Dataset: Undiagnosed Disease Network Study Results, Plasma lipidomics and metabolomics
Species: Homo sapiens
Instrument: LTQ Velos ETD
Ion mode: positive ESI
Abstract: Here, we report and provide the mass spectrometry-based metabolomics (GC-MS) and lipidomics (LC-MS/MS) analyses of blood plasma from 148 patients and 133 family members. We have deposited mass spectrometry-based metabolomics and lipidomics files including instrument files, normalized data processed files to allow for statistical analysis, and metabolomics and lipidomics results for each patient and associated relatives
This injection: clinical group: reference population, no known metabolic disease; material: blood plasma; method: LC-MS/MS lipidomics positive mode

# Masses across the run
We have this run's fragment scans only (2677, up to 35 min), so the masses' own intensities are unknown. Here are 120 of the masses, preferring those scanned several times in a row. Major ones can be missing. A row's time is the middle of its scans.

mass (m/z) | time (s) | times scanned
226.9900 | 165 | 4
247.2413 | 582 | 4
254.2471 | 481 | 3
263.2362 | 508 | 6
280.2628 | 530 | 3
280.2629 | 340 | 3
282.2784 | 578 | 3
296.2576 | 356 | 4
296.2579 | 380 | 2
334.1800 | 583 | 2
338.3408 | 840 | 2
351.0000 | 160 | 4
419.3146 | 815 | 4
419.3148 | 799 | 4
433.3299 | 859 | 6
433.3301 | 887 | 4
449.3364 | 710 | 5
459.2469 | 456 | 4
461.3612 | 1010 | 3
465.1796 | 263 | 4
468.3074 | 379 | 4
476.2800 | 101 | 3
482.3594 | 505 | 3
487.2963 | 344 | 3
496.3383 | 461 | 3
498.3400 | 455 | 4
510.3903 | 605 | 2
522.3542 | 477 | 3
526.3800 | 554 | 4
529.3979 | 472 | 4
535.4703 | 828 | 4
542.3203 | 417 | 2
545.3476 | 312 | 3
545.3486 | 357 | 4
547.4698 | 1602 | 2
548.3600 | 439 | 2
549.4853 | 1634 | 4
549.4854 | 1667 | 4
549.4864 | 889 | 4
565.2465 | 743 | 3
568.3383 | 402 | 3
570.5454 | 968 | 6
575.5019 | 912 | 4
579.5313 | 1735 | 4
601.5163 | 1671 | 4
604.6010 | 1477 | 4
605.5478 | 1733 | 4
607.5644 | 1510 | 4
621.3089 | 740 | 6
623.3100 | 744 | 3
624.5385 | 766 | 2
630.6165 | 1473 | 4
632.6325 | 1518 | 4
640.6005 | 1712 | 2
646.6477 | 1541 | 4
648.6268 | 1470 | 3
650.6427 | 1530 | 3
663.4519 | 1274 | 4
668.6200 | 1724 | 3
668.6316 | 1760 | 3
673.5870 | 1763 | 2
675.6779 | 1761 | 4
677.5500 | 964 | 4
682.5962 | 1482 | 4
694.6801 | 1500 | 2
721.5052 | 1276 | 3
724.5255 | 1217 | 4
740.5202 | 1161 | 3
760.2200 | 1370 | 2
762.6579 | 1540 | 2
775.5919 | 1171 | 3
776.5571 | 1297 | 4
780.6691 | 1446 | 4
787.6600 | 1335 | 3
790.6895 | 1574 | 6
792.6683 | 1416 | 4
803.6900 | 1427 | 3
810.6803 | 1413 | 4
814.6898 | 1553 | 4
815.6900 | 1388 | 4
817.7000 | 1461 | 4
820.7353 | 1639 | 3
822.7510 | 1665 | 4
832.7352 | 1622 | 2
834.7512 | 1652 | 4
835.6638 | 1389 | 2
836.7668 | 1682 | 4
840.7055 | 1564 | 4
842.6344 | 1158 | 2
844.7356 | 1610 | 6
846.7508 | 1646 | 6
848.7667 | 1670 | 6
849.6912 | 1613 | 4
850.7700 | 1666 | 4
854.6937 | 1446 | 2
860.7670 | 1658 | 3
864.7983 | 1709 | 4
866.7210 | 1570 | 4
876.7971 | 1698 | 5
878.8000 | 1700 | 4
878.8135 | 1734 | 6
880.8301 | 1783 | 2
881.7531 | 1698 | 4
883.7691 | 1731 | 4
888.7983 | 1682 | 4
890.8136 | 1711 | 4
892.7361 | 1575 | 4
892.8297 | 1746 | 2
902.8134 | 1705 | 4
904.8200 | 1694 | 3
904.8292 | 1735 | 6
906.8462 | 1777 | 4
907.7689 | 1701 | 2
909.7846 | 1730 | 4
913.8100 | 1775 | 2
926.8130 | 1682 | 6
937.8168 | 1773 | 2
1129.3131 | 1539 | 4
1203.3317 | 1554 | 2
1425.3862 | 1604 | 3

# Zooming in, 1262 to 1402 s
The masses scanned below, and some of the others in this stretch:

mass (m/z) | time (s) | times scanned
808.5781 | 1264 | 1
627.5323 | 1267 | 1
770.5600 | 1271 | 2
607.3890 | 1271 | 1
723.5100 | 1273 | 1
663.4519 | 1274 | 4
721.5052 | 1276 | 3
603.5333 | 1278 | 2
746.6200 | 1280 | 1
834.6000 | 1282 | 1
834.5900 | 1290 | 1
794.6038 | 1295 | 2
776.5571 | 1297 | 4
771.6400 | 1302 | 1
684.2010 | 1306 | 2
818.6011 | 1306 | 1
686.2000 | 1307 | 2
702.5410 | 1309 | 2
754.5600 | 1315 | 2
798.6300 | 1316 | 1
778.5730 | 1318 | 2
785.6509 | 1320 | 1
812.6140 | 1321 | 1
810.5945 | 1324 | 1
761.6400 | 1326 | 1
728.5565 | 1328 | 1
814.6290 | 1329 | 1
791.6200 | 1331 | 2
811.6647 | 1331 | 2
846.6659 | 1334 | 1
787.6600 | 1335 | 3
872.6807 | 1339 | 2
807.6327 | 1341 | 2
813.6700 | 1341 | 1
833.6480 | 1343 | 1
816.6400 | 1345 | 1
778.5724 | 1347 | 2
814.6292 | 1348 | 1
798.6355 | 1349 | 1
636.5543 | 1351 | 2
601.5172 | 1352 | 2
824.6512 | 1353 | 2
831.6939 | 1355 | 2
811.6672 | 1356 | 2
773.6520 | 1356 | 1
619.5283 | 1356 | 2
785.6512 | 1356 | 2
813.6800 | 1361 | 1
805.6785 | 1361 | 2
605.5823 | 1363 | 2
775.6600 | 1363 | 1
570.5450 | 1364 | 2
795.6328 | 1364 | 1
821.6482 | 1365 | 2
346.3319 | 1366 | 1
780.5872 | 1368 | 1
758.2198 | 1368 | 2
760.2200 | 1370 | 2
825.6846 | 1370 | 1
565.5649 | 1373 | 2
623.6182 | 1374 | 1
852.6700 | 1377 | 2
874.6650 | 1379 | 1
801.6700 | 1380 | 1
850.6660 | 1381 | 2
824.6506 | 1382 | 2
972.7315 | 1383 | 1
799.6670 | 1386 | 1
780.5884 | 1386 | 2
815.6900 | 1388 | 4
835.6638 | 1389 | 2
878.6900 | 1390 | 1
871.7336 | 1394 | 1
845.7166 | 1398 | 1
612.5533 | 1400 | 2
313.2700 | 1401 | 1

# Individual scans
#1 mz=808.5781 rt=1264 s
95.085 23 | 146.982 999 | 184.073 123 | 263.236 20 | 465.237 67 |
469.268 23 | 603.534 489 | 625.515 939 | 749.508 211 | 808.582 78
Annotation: Ion C44H84NNaO8P+, likely [M+Na]+ of C44H84NO8P; structure open. Class: Glycerophospholipids.
Annotated peaks:
- 146.982 C2H5NaO4P+
- 465.237 C23H39NaO6P+
- 749.508 C41H75NaO8P+ (C3H9N lost)
- 808.582 C44H84NNaO8P+ (precursor)

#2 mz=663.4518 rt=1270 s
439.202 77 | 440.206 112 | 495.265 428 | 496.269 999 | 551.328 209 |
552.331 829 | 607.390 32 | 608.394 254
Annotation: [M+H]+ of C42H63O4P, probably Tris(2,4-di-tert-butylphenyl)phosphate, CC(C)(C)c1ccc(OP(=O)(Oc2ccc(C(C)(C)C)cc2C(C)(C)C)Oc2ccc(C(C)(C)C)cc2C(C)(C)C)c(C(C)(C)C)c1.

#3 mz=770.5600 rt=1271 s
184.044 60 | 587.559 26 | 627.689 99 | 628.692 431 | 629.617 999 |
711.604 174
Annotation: Tentative composition C43H79NO8P+. What was isolated is the M+2 isotope of that ion.

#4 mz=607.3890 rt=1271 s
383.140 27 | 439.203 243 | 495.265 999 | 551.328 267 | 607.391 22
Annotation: Ion C38H56O4P+, likely [M+H]+ of C38H55O4P; structure open. Class: Organic phosphoric acids and derivatives.
Candidates for C38H55O4P [M+H]+, with the chance of each:
- CC(C)(C)c1ccc(OP(=O)(Oc2ccc(C(C)(C)C)cc2C(C)(C)C)Oc2ccc(C(C)(C)C)cc2C(C)(C)C)cc1 (in silico): 0.16
- (2-tert-butylphenyl) bis(2,4-ditert-butylphenyl) phosphate, CC(C)(C)c1ccc(OP(=O)(Oc2ccccc2C(C)(C)C)Oc2ccc(C(C)(C)C)cc2C(C)(C)C)c(C(C)(C)C)c1: 0.04
- none of these: 0.80
Annotated peaks:
- 439.203 C26H32O4P+ (C12H24 lost)
- 495.265 C30H40O4P+ (C8H16 lost)
- 551.328 C34H48O4P+ (C4H8 lost)
- 607.391 C38H56O4P+ (precursor)

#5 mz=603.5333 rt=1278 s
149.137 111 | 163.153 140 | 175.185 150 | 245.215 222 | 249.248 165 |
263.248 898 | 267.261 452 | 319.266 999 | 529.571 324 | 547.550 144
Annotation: Tentative composition C39H71O4+.

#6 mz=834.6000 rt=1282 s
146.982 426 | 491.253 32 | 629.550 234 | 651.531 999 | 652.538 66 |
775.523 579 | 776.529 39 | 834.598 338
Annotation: Tentative composition C46H86NNaO8P+. Class: Glycerophospholipids.
Annotated peaks:
- 146.982 C2H5NaO4P+
- 652.538 C37H76NNaO4P+ (C9H10O4 lost)
- 775.523 C43H77NaO8P+ (C3H9N lost)
- 834.598 C46H86NNaO8P+ (precursor)

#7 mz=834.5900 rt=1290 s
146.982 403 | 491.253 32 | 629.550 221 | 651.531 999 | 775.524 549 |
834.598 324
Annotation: Tentative composition C46H86NNaO8P+. Class: Glycerophospholipids.
Annotated peaks:
- 146.982 C2H5NaO4P+
- 629.550 C41H73O4+
- 775.524 C43H77NaO8P+ (C3H9N lost)
- 834.598 C46H86NNaO8P+ (precursor)

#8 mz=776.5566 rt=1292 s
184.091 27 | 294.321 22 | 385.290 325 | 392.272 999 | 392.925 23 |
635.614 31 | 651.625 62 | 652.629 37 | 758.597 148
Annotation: Tentative composition C45H79NO7P+. Class: Glycerophospholipids. This scan alone may not settle the call.

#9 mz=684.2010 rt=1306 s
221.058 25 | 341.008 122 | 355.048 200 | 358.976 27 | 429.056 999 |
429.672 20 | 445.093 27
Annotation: Reads as siloxane background ion. This scan alone may not settle the call.

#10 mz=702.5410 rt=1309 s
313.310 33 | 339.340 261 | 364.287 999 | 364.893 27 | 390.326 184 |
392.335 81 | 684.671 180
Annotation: A weak lead: PE 34:0, C39H78NO8P, [M+H-H2O]+.

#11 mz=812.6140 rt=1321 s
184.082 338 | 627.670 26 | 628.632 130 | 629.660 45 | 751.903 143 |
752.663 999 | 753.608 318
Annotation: Tentative composition C46H87NO8P+. This scan alone may not settle the call. Some main peaks are unassigned, so the spectrum may be mixed.

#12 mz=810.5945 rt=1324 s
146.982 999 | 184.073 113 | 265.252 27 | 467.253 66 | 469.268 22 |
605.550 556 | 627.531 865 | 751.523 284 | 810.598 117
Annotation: Composition C44H86NNaO8P+; not identified further. This scan alone may not settle the call.
Annotated peaks:
- 146.982 C2H5NaO4P+
- 467.253 C23H41NaO6P+
- 751.523 C41H77NaO8P+ (C3H9N lost)
- 810.598 C44H86NNaO8P+ (precursor)

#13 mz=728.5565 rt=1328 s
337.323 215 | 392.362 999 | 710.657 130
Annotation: Composition C41H79NO7P+; not identified further. This scan alone may not settle the call.

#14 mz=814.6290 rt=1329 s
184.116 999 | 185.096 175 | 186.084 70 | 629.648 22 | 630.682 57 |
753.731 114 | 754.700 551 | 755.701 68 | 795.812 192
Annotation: Tentative composition C46H89NO8P+. Some main peaks are unassigned, so the spectrum may be mixed.

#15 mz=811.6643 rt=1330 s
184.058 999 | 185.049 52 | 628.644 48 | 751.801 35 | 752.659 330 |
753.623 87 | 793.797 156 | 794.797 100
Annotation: Tentative composition C47H92N2O6P+. This scan alone may not settle the call. Some main peaks are unassigned, so the spectrum may be mixed.

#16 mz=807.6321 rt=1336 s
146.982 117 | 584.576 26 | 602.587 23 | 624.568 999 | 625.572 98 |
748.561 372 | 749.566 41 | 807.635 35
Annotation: A weak lead: SM 40:2;O2, C45H89N2O6P, [M+Na]+.
Annotated peaks:
- 146.982 C2H5NaO4P+
- 748.561 C42H80NNaO6P+ (C3H9N lost)
- 807.635 C45H89N2NaO6P+ (precursor)

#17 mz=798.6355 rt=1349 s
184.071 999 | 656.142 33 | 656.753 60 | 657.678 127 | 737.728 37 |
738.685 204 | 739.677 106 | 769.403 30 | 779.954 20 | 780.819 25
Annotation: Tentative composition C46H89NO7P+.

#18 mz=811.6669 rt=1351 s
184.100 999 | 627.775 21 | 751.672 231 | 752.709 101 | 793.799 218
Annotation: Ion C47H92N2O6P+, likely [M+H]+ of C47H91N2O6P; structure open. Class: Sphingolipids. This scan alone may not settle the call.

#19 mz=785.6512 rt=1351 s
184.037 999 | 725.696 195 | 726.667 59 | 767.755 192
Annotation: Ion C45H90N2O6P+, likely [M+H]+ of C45H89N2O6P; structure open.
Annotated peaks:
- 184.037 C4H11NO5P+

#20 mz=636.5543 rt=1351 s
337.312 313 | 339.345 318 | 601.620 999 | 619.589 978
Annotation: Tentative composition C39H74NO5+. This scan alone may not settle the call. Some main peaks are unassigned, so the spectrum may be mixed.

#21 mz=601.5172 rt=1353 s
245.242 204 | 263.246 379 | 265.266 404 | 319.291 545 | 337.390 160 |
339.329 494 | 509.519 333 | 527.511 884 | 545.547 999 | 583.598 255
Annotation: Tentative composition C39H69O4+. Some main peaks are unassigned, so the spectrum may be mixed.

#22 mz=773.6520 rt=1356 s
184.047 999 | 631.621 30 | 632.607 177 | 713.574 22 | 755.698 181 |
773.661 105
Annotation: Tentative composition C44H90N2O6P+. This scan alone may not settle the call.

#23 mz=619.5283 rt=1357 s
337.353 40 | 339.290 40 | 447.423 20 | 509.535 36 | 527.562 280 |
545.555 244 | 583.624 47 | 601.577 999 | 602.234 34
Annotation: Reads as inorganic or metal-containing ion.

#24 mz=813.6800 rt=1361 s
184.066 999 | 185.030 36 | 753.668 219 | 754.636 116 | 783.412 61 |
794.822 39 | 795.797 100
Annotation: Tentative composition C47H94N2O6P+. This scan alone may not settle the call.

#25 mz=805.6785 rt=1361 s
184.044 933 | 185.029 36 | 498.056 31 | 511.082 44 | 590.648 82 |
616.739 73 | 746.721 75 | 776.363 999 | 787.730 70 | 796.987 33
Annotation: Tentative composition C45H94N2O7P+. This scan alone may not settle the call.

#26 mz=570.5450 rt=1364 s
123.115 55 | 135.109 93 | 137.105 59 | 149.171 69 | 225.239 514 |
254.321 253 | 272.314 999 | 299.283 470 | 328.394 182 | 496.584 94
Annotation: Tentative composition C35H72NO4+. This scan alone may not settle the call.

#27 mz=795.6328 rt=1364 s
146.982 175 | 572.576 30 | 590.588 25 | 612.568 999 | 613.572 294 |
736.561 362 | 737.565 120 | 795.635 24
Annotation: Ion C44H89N2NaO6P+, likely [M+Na]+ of C44H89N2O6P; structure open. Class: Sphingolipids.
Annotated peaks:
- 146.982 C2H5NaO4P+
- 736.561 C41H80NNaO6P+ (C3H9N lost)
- 795.635 C44H89N2NaO6P+ (precursor)

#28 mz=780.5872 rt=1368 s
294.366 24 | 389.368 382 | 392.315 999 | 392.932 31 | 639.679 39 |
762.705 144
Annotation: Tentative composition C45H83NO7P+. Class: Glycerophospholipids. This scan alone may not settle the call.
Annotated peaks:
- 392.315 C24H42NO3+

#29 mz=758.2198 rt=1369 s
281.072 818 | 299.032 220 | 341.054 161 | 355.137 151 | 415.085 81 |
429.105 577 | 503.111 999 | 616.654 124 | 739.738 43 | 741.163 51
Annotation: Reads as siloxane background ion. This scan alone may not settle the call.

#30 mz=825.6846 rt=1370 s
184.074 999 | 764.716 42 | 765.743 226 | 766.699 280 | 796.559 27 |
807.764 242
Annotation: Formula only (level 4): ion C48H94N2O6P+; adduct uncertain.
Annotated peaks:
- 184.074 C5H15NO4P+

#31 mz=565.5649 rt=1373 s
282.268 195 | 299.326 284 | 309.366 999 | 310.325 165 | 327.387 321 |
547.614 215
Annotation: Tentative composition C36H73N2O2+. This scan alone may not settle the call. Some main peaks are unassigned, so the spectrum may be mixed.

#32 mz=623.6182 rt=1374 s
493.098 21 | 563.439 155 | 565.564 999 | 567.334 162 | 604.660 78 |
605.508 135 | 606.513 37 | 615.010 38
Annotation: Reads as inorganic or metal-containing ion. This scan alone may not settle the call.

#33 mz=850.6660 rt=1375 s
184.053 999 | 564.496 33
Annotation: Tentative composition C50H93NO7P+. This scan alone may not settle the call.

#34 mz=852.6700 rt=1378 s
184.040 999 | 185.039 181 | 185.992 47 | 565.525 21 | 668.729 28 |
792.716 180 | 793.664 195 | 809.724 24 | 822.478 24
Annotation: A weak lead: PC O-42:5, C50H92NO7P, [M+H]+. What was isolated is the M+2 isotope of that ion.

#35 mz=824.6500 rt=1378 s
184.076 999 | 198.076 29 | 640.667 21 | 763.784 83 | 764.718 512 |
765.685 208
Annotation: Tentative composition C48H91NO7P+.
Annotated peaks:
- 184.076 C12H10NO+

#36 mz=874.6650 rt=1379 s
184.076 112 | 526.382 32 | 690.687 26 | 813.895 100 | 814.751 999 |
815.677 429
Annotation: Tentative composition C52H93NO7P+. This scan alone may not settle the call. Some main peaks are unassigned, so the spectrum may be mixed.

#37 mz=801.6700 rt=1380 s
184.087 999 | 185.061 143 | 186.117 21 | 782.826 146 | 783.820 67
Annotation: Tentative composition C46H92N2O6P+. What was isolated is the M+2 isotope of that ion.

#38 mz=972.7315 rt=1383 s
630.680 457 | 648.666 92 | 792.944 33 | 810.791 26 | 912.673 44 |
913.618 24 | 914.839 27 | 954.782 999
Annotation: Tentative composition C54H102NO13+. This scan alone may not settle the call. Some main peaks are unassigned, so the spectrum may be mixed.

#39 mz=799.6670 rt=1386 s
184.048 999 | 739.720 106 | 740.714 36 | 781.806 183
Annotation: Likely the lipid SM 41:2;O2 (C46H91N2O6P, [M+H]+). This scan alone may not settle the call.

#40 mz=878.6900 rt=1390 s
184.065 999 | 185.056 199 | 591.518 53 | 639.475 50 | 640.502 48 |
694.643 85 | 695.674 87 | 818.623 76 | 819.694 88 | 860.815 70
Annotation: Tentative composition C52H95NO7P+. What was isolated is the M+2 isotope of that ion.

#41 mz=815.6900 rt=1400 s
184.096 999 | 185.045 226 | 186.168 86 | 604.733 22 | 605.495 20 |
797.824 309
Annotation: A weak lead: SM 42:2;O2, C47H93N2O6P, [M+H]+. What was isolated is the M+2 isotope of that ion.

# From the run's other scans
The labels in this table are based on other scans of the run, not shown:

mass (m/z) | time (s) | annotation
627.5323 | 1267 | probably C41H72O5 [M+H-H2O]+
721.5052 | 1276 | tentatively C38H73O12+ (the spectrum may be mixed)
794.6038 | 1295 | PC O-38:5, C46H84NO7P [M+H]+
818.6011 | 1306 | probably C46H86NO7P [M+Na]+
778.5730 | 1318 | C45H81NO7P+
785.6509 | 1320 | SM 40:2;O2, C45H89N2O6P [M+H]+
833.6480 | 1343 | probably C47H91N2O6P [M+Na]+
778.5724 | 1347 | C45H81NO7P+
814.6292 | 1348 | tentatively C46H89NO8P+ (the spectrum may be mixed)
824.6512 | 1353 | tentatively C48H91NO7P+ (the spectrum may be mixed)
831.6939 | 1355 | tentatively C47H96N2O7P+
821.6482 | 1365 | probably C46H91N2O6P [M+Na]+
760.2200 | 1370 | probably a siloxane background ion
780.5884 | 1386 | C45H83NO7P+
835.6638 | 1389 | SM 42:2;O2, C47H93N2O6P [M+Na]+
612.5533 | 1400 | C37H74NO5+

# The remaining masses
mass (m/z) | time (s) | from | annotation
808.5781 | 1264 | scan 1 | probably C44H84NO8P [M+Na]+
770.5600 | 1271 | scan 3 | perhaps an isotope peak of C43H79NO8P+
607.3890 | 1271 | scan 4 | probably C38H55O4P [M+H]+
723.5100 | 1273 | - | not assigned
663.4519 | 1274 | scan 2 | likely Tris(2,4-di-tert-butylphenyl)phosphate, C42H63O4P [M+H]+, usually a lab contaminant
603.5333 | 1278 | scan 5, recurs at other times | tentatively C39H71O4+ (perhaps background, or a peak's tail)
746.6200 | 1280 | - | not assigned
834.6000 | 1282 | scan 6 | tentatively C46H86NNaO8P+
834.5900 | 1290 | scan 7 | tentatively C46H86NNaO8P+
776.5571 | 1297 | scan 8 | tentatively C45H79NO7P+
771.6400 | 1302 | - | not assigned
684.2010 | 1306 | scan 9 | probably a siloxane background ion
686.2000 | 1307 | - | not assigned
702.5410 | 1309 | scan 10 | tentatively PE 34:0, C39H78NO8P [M+H-H2O]+
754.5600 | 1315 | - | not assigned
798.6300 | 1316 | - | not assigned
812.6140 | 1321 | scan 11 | tentatively C46H87NO8P+ (the spectrum may be mixed)
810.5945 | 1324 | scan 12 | probably C44H86NNaO8P+
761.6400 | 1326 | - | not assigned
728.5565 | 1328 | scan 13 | probably C41H79NO7P+
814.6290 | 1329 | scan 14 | tentatively C46H89NO8P+ (the spectrum may be mixed)
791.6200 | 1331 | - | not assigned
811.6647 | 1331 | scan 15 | tentatively C47H92N2O6P+ (the spectrum may be mixed)
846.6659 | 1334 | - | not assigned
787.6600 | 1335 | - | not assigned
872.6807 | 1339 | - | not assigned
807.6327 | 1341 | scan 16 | tentatively SM 40:2;O2, C45H89N2O6P [M+Na]+
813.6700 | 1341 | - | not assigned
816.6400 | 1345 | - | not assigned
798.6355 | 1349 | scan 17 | tentatively C46H89NO7P+
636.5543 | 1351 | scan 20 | tentatively C39H74NO5+ (the spectrum may be mixed)
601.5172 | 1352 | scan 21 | tentatively C39H69O4+ (the spectrum may be mixed)
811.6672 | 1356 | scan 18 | probably C47H91N2O6P [M+H]+
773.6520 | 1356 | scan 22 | tentatively C44H90N2O6P+
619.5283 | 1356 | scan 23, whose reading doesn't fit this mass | not assigned
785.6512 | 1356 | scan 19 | probably C45H89N2O6P [M+H]+
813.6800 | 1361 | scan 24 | tentatively C47H94N2O6P+
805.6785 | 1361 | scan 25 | tentatively C45H94N2O7P+
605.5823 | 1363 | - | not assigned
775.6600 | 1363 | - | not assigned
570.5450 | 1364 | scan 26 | tentatively C35H72NO4+
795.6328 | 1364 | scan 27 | probably C44H89N2O6P [M+Na]+
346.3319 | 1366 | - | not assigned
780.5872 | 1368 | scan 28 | tentatively C45H83NO7P+
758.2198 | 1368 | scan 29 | probably a siloxane background ion
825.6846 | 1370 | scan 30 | C48H94N2O6P+
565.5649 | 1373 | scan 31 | tentatively C36H73N2O2+ (the spectrum may be mixed)
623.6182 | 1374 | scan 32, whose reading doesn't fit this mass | not assigned
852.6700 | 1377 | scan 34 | perhaps an isotope peak of C50H93NO7P+
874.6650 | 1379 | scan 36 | tentatively C52H93NO7P+ (the spectrum may be mixed)
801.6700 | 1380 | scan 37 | perhaps an isotope peak of C46H92N2O6P+
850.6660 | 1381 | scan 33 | tentatively C50H93NO7P+
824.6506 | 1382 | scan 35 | tentatively C48H91NO7P+
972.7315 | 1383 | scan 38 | tentatively C54H102NO13+ (the spectrum may be mixed)
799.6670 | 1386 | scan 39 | likely SM 41:2;O2, C46H91N2O6P [M+H]+
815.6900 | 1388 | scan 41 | perhaps an isotope peak of C47H94N2O6P+
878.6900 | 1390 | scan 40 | perhaps an isotope peak of C52H95NO7P+
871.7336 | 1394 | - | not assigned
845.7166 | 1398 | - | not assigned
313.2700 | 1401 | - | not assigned